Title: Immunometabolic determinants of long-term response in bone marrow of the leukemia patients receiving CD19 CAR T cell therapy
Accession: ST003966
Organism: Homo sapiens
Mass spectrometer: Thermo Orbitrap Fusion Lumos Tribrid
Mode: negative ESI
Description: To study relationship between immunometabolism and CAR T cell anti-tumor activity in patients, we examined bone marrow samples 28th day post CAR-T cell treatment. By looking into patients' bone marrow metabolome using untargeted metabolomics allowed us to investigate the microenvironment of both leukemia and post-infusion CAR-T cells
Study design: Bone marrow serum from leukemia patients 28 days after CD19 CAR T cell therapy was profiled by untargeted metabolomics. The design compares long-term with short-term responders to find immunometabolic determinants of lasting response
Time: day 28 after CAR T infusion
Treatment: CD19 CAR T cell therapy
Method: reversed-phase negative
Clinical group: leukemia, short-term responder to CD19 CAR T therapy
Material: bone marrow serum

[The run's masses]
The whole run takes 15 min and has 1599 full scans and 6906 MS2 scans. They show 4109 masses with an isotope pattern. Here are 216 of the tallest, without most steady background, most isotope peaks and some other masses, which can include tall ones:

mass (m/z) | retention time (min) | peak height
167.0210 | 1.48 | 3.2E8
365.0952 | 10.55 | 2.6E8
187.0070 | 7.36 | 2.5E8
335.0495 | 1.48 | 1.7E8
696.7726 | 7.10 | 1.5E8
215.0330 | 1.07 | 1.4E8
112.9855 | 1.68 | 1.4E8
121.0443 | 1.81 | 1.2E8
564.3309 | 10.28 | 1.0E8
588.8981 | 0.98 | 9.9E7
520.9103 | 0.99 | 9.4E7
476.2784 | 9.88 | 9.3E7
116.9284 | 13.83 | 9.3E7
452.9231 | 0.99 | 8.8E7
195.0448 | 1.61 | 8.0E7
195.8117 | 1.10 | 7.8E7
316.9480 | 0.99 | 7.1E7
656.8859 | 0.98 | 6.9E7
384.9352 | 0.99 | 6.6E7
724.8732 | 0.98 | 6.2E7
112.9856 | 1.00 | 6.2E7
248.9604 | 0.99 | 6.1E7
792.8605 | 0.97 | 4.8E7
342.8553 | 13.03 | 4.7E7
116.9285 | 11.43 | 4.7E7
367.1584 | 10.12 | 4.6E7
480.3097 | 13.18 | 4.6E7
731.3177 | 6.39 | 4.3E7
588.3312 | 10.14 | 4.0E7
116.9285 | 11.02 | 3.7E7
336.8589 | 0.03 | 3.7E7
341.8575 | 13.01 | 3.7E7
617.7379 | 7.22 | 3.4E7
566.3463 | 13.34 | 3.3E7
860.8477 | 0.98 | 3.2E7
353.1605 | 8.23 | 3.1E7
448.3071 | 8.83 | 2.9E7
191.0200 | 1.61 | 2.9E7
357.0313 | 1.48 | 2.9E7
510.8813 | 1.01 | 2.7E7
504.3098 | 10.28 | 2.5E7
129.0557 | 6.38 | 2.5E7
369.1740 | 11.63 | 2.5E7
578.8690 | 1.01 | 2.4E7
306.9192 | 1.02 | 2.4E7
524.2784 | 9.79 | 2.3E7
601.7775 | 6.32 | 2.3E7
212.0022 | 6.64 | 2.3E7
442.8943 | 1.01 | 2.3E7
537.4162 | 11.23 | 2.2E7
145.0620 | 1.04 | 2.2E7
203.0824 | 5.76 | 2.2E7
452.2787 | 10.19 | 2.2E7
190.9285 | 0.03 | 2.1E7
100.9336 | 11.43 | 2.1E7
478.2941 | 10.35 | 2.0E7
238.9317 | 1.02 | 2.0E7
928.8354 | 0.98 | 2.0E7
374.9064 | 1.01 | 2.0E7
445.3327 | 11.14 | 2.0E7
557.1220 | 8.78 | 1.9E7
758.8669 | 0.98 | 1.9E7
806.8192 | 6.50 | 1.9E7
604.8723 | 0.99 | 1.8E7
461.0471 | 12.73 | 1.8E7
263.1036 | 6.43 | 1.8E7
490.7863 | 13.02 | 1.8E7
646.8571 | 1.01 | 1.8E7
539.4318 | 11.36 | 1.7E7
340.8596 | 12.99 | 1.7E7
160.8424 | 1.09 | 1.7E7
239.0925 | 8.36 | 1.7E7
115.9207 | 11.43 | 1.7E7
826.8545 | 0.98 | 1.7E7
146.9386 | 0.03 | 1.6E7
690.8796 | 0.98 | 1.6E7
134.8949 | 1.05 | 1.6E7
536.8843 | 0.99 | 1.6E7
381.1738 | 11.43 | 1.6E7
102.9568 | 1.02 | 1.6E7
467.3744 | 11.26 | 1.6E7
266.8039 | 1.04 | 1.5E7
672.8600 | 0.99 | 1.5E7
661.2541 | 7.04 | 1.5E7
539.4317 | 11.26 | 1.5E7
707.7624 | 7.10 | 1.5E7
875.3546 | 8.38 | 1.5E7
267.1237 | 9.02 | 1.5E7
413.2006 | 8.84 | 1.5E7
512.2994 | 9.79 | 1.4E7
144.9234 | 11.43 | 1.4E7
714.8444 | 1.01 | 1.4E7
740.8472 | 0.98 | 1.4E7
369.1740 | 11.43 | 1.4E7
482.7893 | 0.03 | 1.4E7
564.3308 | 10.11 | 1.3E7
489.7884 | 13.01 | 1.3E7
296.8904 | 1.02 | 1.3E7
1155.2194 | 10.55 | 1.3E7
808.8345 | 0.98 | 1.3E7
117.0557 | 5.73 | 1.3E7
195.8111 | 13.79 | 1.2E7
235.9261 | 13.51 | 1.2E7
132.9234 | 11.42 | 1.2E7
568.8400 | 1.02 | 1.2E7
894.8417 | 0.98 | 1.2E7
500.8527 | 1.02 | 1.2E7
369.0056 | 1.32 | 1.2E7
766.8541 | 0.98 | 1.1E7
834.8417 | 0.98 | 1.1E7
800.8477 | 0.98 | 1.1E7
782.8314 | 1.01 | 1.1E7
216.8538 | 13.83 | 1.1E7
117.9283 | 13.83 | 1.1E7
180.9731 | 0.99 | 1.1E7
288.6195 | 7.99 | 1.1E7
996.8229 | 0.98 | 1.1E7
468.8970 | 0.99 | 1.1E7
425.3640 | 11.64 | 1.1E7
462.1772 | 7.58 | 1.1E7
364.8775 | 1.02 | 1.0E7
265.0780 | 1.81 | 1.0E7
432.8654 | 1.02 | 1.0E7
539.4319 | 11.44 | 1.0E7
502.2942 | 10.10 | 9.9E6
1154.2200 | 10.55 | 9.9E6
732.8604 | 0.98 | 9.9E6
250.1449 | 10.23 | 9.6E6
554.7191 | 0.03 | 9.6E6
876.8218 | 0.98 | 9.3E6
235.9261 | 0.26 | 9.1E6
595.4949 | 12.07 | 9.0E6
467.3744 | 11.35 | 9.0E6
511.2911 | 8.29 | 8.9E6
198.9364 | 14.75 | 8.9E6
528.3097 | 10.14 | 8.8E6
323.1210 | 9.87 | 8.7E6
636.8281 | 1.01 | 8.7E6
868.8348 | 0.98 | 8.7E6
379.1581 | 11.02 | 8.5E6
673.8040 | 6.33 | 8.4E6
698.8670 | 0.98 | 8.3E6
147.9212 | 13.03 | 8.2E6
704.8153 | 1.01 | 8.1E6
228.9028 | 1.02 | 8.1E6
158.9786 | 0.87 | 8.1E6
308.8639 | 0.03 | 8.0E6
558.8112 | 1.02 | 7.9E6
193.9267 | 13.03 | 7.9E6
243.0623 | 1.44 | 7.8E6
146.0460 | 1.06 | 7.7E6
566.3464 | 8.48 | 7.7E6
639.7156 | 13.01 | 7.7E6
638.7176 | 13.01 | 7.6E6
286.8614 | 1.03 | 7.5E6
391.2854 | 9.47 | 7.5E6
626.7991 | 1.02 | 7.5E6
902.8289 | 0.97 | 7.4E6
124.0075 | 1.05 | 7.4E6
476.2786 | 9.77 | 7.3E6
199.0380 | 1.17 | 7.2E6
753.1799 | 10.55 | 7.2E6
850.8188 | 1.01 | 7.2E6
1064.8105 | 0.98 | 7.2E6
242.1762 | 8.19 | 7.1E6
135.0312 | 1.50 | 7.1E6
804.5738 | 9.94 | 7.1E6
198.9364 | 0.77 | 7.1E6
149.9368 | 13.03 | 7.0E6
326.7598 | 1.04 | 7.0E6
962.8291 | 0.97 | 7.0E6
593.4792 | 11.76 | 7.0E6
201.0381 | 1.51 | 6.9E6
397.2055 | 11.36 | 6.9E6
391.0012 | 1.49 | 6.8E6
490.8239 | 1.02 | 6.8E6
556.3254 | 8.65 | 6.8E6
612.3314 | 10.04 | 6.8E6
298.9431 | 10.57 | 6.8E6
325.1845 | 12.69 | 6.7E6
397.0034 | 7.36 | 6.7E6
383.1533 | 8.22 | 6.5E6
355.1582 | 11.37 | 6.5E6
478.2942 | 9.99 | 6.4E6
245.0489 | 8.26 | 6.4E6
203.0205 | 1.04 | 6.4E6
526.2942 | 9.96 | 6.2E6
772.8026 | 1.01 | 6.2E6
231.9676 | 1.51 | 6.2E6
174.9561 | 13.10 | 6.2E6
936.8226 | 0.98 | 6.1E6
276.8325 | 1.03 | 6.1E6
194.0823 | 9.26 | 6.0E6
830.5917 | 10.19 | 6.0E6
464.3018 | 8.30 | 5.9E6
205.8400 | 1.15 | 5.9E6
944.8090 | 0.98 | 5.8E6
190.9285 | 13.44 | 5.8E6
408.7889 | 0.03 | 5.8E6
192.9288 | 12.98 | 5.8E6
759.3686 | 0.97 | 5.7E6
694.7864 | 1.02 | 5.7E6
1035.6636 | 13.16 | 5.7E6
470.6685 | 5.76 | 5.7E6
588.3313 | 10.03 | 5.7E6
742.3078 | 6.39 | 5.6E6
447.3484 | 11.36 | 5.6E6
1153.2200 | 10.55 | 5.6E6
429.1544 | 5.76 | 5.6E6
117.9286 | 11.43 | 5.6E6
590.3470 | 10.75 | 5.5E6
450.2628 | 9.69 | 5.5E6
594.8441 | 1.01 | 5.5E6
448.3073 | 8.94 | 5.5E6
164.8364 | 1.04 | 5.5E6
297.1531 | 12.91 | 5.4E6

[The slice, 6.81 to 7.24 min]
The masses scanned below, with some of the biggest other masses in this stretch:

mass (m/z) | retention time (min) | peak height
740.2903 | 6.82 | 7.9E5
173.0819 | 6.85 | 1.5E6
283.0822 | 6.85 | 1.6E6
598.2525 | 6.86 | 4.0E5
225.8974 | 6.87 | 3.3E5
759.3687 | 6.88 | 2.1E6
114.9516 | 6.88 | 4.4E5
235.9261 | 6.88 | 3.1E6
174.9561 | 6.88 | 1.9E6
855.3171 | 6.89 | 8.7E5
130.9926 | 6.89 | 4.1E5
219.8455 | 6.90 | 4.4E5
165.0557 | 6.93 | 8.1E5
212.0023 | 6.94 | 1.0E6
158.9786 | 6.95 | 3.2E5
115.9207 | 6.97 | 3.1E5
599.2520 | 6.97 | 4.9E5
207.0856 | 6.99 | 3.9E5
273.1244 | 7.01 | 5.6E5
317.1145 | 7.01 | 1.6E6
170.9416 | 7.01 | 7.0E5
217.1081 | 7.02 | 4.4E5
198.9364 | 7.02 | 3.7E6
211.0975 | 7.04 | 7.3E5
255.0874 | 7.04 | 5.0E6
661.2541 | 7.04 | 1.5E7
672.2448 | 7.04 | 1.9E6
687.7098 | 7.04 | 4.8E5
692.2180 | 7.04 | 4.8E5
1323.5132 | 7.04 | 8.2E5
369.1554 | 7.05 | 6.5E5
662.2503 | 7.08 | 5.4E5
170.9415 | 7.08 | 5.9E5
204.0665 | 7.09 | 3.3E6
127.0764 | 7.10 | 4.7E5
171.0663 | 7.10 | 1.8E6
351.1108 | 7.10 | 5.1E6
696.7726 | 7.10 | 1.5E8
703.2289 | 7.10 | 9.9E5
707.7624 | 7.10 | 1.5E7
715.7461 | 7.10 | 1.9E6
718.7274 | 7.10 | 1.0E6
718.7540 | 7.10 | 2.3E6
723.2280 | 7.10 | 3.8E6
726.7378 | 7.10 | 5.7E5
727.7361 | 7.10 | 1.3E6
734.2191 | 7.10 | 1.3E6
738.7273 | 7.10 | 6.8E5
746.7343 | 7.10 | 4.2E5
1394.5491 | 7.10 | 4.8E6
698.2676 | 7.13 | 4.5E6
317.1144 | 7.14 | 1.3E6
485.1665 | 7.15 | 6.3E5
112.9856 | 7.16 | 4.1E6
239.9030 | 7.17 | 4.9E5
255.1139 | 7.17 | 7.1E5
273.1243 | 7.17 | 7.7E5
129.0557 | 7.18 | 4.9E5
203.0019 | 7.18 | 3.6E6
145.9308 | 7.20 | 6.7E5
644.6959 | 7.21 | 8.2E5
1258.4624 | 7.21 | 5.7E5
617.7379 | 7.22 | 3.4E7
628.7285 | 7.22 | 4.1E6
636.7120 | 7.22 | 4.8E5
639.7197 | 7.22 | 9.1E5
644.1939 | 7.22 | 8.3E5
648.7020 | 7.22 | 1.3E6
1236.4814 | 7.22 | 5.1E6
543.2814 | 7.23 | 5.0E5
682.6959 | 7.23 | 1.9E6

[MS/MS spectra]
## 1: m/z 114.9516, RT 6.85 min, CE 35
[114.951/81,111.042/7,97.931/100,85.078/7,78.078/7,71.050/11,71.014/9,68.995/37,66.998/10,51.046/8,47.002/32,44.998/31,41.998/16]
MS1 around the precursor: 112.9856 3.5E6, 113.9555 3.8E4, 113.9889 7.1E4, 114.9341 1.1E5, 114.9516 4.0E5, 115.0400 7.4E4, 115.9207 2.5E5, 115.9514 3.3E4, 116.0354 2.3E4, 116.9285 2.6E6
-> No confident match or formula.

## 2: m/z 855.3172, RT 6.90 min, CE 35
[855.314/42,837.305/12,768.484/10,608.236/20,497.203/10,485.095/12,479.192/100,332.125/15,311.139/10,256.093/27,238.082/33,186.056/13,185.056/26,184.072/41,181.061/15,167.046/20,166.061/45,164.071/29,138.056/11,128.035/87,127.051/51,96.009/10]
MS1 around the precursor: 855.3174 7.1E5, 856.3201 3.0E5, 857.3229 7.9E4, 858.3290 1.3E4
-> C38H47N8O15-; most likely C38H48N8O15 as [M-H]-. No structure assigned.
Assigned peaks:
- 96.009: C4H2NO2-
- 127.051: C5H7N2O2-
- 128.035: C5H6NO3-
- 138.056: C7H8NO2-
- 164.071: C9H10NO2-
- 166.061: C7H8N3O2-
- 167.046: C7H7N2O3-
- 181.061: C8H9N2O3-
- 184.072: C7H10N3O3-
- 185.056: C7H9N2O4-
- 186.056: C11H8NO2-
- 311.139: C18H19N2O3-
- 332.125: C17H14N7O-
- 608.236: C35H34N3O7-
- 855.314: C38H47N8O15- precursor

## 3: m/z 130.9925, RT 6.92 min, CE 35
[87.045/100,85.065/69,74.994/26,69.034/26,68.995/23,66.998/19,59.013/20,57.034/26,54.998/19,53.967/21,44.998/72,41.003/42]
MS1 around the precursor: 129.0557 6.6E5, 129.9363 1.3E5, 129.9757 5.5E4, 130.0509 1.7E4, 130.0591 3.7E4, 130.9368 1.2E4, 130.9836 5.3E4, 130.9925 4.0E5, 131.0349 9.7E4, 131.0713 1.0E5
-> Not annotated.

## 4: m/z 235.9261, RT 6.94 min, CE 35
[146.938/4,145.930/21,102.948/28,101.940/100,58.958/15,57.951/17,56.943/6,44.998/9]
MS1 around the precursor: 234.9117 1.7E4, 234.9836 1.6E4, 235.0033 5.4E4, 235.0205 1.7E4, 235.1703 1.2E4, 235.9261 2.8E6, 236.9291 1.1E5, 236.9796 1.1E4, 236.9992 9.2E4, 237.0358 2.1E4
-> Likely inorganic or metal-containing ion.

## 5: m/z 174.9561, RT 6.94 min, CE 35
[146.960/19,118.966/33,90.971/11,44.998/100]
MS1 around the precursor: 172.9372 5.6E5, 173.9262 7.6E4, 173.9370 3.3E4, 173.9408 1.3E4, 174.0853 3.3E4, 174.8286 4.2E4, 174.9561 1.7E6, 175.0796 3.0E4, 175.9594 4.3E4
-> Likely inorganic or metal-containing ion.

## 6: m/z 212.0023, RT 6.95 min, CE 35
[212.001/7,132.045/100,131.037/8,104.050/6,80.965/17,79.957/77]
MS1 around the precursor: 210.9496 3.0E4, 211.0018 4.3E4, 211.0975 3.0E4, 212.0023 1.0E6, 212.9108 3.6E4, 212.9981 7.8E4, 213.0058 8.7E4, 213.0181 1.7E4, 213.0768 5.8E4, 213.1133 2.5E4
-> [M-H]- of C8H7NO4S; best candidate, uncertain: Indoxyl sulfate, O=S(=O)(O)Oc1c[nH]c2ccccc12. A better scan would help confirm this.
Structure candidates for C8H7NO4S [M-H]-, most likely first:
- Indoxyl sulfate, O=S(=O)(O)Oc1c[nH]c2ccccc12 (61%)
- other (39%)
Assigned peaks:
- 80.965: HO3S-
- 104.050: C7H6N-
- 132.045: C8H6NO- loss of SO3
- 212.001: C8H6NO4S- precursor

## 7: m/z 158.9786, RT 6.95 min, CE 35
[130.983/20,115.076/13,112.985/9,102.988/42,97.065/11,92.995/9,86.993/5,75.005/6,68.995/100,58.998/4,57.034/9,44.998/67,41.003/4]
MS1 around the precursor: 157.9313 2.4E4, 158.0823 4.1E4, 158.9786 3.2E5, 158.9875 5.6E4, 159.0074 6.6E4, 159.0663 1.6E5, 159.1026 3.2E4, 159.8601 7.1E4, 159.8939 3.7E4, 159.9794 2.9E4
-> Likely magnesium adduct ion: MgC4H2NO3Na-. The spectrum may be mixed.

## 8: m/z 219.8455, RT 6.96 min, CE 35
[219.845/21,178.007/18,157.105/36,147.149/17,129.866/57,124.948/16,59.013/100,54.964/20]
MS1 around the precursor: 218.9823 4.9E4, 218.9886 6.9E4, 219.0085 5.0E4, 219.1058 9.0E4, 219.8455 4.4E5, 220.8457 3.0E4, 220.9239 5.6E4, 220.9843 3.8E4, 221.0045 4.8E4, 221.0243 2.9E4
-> Unassigned.

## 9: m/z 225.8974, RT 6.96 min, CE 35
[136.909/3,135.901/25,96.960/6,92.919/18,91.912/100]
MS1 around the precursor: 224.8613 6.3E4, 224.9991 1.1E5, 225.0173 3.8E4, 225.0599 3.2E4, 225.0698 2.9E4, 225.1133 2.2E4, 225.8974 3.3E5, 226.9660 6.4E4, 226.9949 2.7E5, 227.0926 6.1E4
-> Likely inorganic or metal-containing ion.

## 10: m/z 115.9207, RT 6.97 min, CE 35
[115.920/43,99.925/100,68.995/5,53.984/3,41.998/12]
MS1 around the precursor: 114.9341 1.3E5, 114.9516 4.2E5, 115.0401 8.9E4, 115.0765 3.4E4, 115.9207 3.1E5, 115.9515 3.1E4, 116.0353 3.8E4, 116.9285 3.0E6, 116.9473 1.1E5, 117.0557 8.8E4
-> Likely inorganic or metal-containing ion.

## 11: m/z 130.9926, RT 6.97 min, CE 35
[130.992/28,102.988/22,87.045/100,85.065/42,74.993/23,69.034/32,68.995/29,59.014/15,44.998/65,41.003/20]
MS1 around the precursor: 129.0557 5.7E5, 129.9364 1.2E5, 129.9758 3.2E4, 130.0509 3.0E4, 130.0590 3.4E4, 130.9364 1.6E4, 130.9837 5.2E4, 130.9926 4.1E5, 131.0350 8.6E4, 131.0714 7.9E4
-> No annotation.

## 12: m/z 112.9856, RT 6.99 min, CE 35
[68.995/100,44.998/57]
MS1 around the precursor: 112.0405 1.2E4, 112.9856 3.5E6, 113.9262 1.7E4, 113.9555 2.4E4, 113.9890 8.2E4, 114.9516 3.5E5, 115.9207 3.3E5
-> Likely Trifluoroacetic acid, O=C(O)C(F)(F)F (C2HF3O2, [M-H]-). Class: Carboxylic acids and derivatives.
Structure candidates for C2HF3O2 [M-H]-, most likely first:
- Trifluoroacetic acid, O=C(O)C(F)(F)F (81%)
- other (19%)
Assigned peaks:
- 68.995: CF3- loss of CO2

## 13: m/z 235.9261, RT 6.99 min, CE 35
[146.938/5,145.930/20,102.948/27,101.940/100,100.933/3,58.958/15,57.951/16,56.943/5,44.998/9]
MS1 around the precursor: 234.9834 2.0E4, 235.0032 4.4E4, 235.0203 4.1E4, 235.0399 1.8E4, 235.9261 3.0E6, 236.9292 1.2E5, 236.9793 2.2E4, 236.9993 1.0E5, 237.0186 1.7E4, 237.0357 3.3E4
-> Likely inorganic or metal-containing ion.

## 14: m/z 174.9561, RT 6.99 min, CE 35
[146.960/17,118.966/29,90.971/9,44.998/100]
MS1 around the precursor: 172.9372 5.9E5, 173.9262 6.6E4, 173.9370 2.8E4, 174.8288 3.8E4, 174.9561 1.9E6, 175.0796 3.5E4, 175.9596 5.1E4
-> Likely inorganic or metal-containing ion.

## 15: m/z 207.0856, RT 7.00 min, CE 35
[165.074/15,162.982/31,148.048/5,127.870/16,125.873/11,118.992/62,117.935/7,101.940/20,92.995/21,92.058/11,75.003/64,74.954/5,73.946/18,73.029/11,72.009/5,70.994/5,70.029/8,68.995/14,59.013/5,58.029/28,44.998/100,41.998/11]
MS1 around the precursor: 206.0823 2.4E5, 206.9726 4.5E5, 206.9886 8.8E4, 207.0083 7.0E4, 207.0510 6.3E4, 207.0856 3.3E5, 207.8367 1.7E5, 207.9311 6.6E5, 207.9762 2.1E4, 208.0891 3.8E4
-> Ion formula C11H12NO3-; adduct and structure open. The selected precursor is its M+1 isotope peak. The spectrum may be mixed.

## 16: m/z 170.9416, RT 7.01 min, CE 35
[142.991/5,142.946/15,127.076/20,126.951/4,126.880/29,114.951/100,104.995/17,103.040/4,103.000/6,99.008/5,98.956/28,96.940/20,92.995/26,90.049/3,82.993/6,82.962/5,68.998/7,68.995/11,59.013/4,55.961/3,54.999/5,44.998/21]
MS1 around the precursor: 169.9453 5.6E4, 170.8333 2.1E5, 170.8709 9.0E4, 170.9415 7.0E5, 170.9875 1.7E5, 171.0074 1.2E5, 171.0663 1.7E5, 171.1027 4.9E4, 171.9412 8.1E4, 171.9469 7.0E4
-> Likely inorganic or metal-containing ion. A better scan would help confirm this. The spectrum may be mixed.

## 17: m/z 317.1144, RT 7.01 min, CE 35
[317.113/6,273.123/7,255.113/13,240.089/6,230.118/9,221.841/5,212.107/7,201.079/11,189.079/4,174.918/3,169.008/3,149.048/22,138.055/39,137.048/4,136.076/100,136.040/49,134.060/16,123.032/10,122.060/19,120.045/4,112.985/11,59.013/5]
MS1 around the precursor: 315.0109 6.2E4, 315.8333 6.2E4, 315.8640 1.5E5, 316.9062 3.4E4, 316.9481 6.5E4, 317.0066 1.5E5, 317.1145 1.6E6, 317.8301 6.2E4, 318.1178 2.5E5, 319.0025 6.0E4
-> C16H17N2O5-; most likely C16H18N2O5 as [M-H]-. No structure assigned.
Structure candidates for C16H18N2O5 [M-H]-, most likely first:
- C=CC1=C(C)C(=O)NC1(O)C=C1NC(=O)C(CCC(=O)O)=C1C (16%)
- C=CC1=C(C)C(O)(C=C2NC(=O)C(CCC(=O)O)=C2C)NC1=O (11%)
- C=CC1=C(C)C(=CC2(O)NC(=O)C(CCC(=O)O)=C2C)NC1=O (5%)
- other (68%)
Assigned peaks:
- 59.013: C2H3O2-
- 122.060: C7H8NO-
- 134.060: C8H8NO-
- 136.040: C7H6NO2-
- 136.076: C8H10NO-
- 138.055: C7H8NO2-
- 149.048: C8H7NO2-•
- 201.079: C12H11NO2-•
- 212.107: C14H14NO-
- 230.118: C14H16NO2- loss of C2HNO3
- 255.113: C15H15N2O2- loss of CH2O3
- 273.123: C15H17N2O3- loss of CO2
- 317.113: C16H17N2O5- precursor

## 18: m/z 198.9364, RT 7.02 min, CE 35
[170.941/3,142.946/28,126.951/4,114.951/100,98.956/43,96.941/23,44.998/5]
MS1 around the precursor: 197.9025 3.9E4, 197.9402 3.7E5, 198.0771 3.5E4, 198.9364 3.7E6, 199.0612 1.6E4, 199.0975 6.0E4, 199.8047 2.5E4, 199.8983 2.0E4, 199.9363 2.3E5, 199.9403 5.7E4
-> Likely inorganic or metal-containing ion.

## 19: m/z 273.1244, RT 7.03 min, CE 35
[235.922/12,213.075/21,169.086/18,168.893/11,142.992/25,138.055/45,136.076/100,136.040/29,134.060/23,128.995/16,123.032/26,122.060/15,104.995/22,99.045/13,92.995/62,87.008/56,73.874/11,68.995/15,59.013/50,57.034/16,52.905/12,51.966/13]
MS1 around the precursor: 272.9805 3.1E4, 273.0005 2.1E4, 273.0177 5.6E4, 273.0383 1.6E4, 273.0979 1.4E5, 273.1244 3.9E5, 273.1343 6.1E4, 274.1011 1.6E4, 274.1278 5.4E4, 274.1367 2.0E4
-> C15H17N2O3-; most likely C15H18N2O3 as [M-H]-. No structure assigned. A better scan would help confirm this.
Assigned peaks:
- 57.034: C3H5O-
- 59.013: C2H3O2-
- 87.008: C3H3O3-
- 99.045: C5H7O2-
- 122.060: C7H8NO-
- 123.032: C6H5NO2-•
- 134.060: C8H8NO-
- 136.040: C7H6NO2-
- 136.076: C8H10NO-
- 138.055: C7H8NO2-
- 169.086: C9H13O3-

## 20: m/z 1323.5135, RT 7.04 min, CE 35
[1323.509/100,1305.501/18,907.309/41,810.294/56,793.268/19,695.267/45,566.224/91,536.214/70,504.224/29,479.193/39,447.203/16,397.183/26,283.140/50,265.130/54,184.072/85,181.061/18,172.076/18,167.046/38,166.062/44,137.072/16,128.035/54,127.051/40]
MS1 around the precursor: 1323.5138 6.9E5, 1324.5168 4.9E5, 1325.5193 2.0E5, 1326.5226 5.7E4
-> No annotation.

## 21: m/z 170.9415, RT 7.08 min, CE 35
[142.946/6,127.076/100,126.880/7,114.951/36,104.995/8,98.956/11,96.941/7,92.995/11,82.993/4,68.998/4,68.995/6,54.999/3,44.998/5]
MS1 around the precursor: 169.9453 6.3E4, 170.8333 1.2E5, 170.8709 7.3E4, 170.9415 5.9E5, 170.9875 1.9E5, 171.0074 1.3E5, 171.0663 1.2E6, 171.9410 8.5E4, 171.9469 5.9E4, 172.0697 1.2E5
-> Likely inorganic or metal-containing ion. A better scan would help confirm this. The spectrum may be mixed.

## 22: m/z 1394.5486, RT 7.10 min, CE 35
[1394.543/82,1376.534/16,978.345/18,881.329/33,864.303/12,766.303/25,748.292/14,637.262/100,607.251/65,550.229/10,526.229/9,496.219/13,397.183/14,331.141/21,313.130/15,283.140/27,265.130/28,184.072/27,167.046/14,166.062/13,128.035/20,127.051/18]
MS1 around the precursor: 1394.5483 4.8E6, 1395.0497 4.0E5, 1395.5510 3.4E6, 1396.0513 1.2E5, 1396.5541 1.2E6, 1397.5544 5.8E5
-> Not annotated.

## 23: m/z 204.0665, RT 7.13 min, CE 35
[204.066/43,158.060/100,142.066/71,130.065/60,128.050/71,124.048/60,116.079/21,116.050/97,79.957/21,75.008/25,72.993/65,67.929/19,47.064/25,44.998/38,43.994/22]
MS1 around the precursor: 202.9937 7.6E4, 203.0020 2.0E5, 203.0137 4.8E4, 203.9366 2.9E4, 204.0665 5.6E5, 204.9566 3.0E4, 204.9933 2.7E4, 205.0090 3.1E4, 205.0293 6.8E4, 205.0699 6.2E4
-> Formula C11H11NO3, ion [M-H]-. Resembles Indolelactic acid (O=C(O)C(O)Cc1c[nH]c2ccccc12) but not peak for peak; possibly an isomer.
Assigned peaks:
- 44.998: CHO2-
- 72.993: C2HO3-
- 75.008: C2H3O3-
- 116.050: C8H6N- loss of C3H4O3
- 128.050: C9H6N- loss of C2H4O3
- 130.065: C9H8N- loss of C2H2O3
- 142.066: C10H8N- loss of CH2O3
- 158.060: C10H8NO- loss of CH2O2
- 204.066: C11H10NO3- precursor

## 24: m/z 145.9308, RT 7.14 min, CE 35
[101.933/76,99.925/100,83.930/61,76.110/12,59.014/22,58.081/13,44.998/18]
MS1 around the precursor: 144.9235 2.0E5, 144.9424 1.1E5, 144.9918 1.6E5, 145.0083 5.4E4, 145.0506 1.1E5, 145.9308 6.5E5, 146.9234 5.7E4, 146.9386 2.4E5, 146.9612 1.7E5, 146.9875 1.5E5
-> Likely inorganic or metal-containing ion.

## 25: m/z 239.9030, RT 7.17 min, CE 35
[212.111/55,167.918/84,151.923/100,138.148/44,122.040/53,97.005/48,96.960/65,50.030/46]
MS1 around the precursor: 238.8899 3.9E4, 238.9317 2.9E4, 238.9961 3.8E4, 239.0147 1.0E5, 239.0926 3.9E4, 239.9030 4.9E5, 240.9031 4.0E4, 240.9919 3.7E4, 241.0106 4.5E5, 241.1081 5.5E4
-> Likely iron adduct ion: FeC3H4O7S-. A better scan would help confirm this.

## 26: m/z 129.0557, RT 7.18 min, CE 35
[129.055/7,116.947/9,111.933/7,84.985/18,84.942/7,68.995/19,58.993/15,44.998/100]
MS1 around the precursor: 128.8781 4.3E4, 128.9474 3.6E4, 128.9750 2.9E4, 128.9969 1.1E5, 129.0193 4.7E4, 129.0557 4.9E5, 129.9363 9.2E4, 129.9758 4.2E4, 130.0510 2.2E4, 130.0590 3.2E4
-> Ion formula C6H9O3-; adduct and structure open.
Assigned peaks:
- 44.998: CHO2- loss of C5H8O
- 129.055: C6H9O3- precursor

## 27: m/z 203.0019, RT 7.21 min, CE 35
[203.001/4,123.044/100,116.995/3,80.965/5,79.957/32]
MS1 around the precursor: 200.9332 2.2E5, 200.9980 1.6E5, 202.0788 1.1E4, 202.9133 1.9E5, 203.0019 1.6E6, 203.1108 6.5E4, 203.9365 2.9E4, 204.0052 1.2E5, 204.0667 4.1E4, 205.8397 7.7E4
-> C7H7O5S-; most likely C7H8O5S as [M-H]-. No structure assigned. Class: Organic sulfuric acids and derivatives.
Assigned peaks:
- 80.965: HO3S-
- 123.044: C7H7O2- loss of SO3
- 203.001: C7H7O5S- precursor

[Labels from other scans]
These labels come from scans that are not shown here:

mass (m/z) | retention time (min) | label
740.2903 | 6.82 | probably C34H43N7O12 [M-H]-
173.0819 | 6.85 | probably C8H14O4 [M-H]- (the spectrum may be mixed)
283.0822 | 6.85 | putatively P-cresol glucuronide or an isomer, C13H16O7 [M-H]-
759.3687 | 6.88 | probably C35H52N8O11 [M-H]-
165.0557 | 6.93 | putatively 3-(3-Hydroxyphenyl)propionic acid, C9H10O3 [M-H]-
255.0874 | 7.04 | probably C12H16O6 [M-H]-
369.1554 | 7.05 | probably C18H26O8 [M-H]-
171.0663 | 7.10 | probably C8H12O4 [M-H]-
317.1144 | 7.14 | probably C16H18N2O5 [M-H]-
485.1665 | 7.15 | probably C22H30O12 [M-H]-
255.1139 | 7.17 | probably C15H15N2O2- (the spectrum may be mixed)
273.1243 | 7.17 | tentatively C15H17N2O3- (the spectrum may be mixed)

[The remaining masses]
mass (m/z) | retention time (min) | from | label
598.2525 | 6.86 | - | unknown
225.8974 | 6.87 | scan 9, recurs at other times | probably an inorganic or metal-containing ion (perhaps background, or a peak's tail)
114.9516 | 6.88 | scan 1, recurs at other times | unknown (perhaps background, or a peak's tail)
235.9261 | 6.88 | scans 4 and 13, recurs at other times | probably an inorganic or metal-containing ion (perhaps background, or a peak's tail)
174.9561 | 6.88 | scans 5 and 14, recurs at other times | probably an inorganic or metal-containing ion (perhaps background, or a peak's tail)
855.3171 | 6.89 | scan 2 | probably C38H48N8O15 [M-H]-
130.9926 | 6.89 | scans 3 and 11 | unknown
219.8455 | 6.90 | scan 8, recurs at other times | unknown (perhaps background, or a peak's tail)
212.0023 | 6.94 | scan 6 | tentatively Indoxyl sulfate, C8H7NO4S [M-H]-
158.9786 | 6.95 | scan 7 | probably a magnesium adduct ion
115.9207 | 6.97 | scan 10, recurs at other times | probably an inorganic or metal-containing ion (perhaps background, or a peak's tail)
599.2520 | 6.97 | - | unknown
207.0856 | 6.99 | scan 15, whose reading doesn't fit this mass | unknown
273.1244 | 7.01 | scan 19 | probably C15H18N2O3 [M-H]-
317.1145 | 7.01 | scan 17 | probably C16H18N2O5 [M-H]-
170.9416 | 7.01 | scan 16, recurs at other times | probably an inorganic or metal-containing ion (perhaps background, or a peak's tail)
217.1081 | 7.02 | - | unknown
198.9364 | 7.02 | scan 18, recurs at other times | probably an inorganic or metal-containing ion (perhaps background, or a peak's tail)
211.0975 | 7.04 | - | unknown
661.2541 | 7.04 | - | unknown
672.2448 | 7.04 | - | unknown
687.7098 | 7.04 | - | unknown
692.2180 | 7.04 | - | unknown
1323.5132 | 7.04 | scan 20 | unknown
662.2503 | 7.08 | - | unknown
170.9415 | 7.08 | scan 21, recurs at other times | probably an inorganic or metal-containing ion (perhaps background, or a peak's tail)
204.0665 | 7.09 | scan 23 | tentatively Indolelactic acid or an isomer, C11H11NO3 [M-H]-
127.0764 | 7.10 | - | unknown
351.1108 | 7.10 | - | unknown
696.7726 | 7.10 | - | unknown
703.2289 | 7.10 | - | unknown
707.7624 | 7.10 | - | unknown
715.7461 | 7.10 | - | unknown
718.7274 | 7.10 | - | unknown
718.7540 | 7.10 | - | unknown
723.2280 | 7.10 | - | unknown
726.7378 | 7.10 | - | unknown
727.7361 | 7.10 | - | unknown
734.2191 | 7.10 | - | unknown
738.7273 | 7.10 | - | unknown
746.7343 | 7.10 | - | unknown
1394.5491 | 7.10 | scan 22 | unknown
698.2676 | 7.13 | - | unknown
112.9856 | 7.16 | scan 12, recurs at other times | likely Trifluoroacetic acid, C2HF3O2 [M-H]-, usually a lab contaminant (perhaps background, or a peak's tail)
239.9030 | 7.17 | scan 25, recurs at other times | probably an iron adduct ion (perhaps background, or a peak's tail)
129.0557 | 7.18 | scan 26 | C6H9O3-
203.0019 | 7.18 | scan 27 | probably C7H8O5S [M-H]-
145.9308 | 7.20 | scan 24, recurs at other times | probably an inorganic or metal-containing ion (perhaps background, or a peak's tail)
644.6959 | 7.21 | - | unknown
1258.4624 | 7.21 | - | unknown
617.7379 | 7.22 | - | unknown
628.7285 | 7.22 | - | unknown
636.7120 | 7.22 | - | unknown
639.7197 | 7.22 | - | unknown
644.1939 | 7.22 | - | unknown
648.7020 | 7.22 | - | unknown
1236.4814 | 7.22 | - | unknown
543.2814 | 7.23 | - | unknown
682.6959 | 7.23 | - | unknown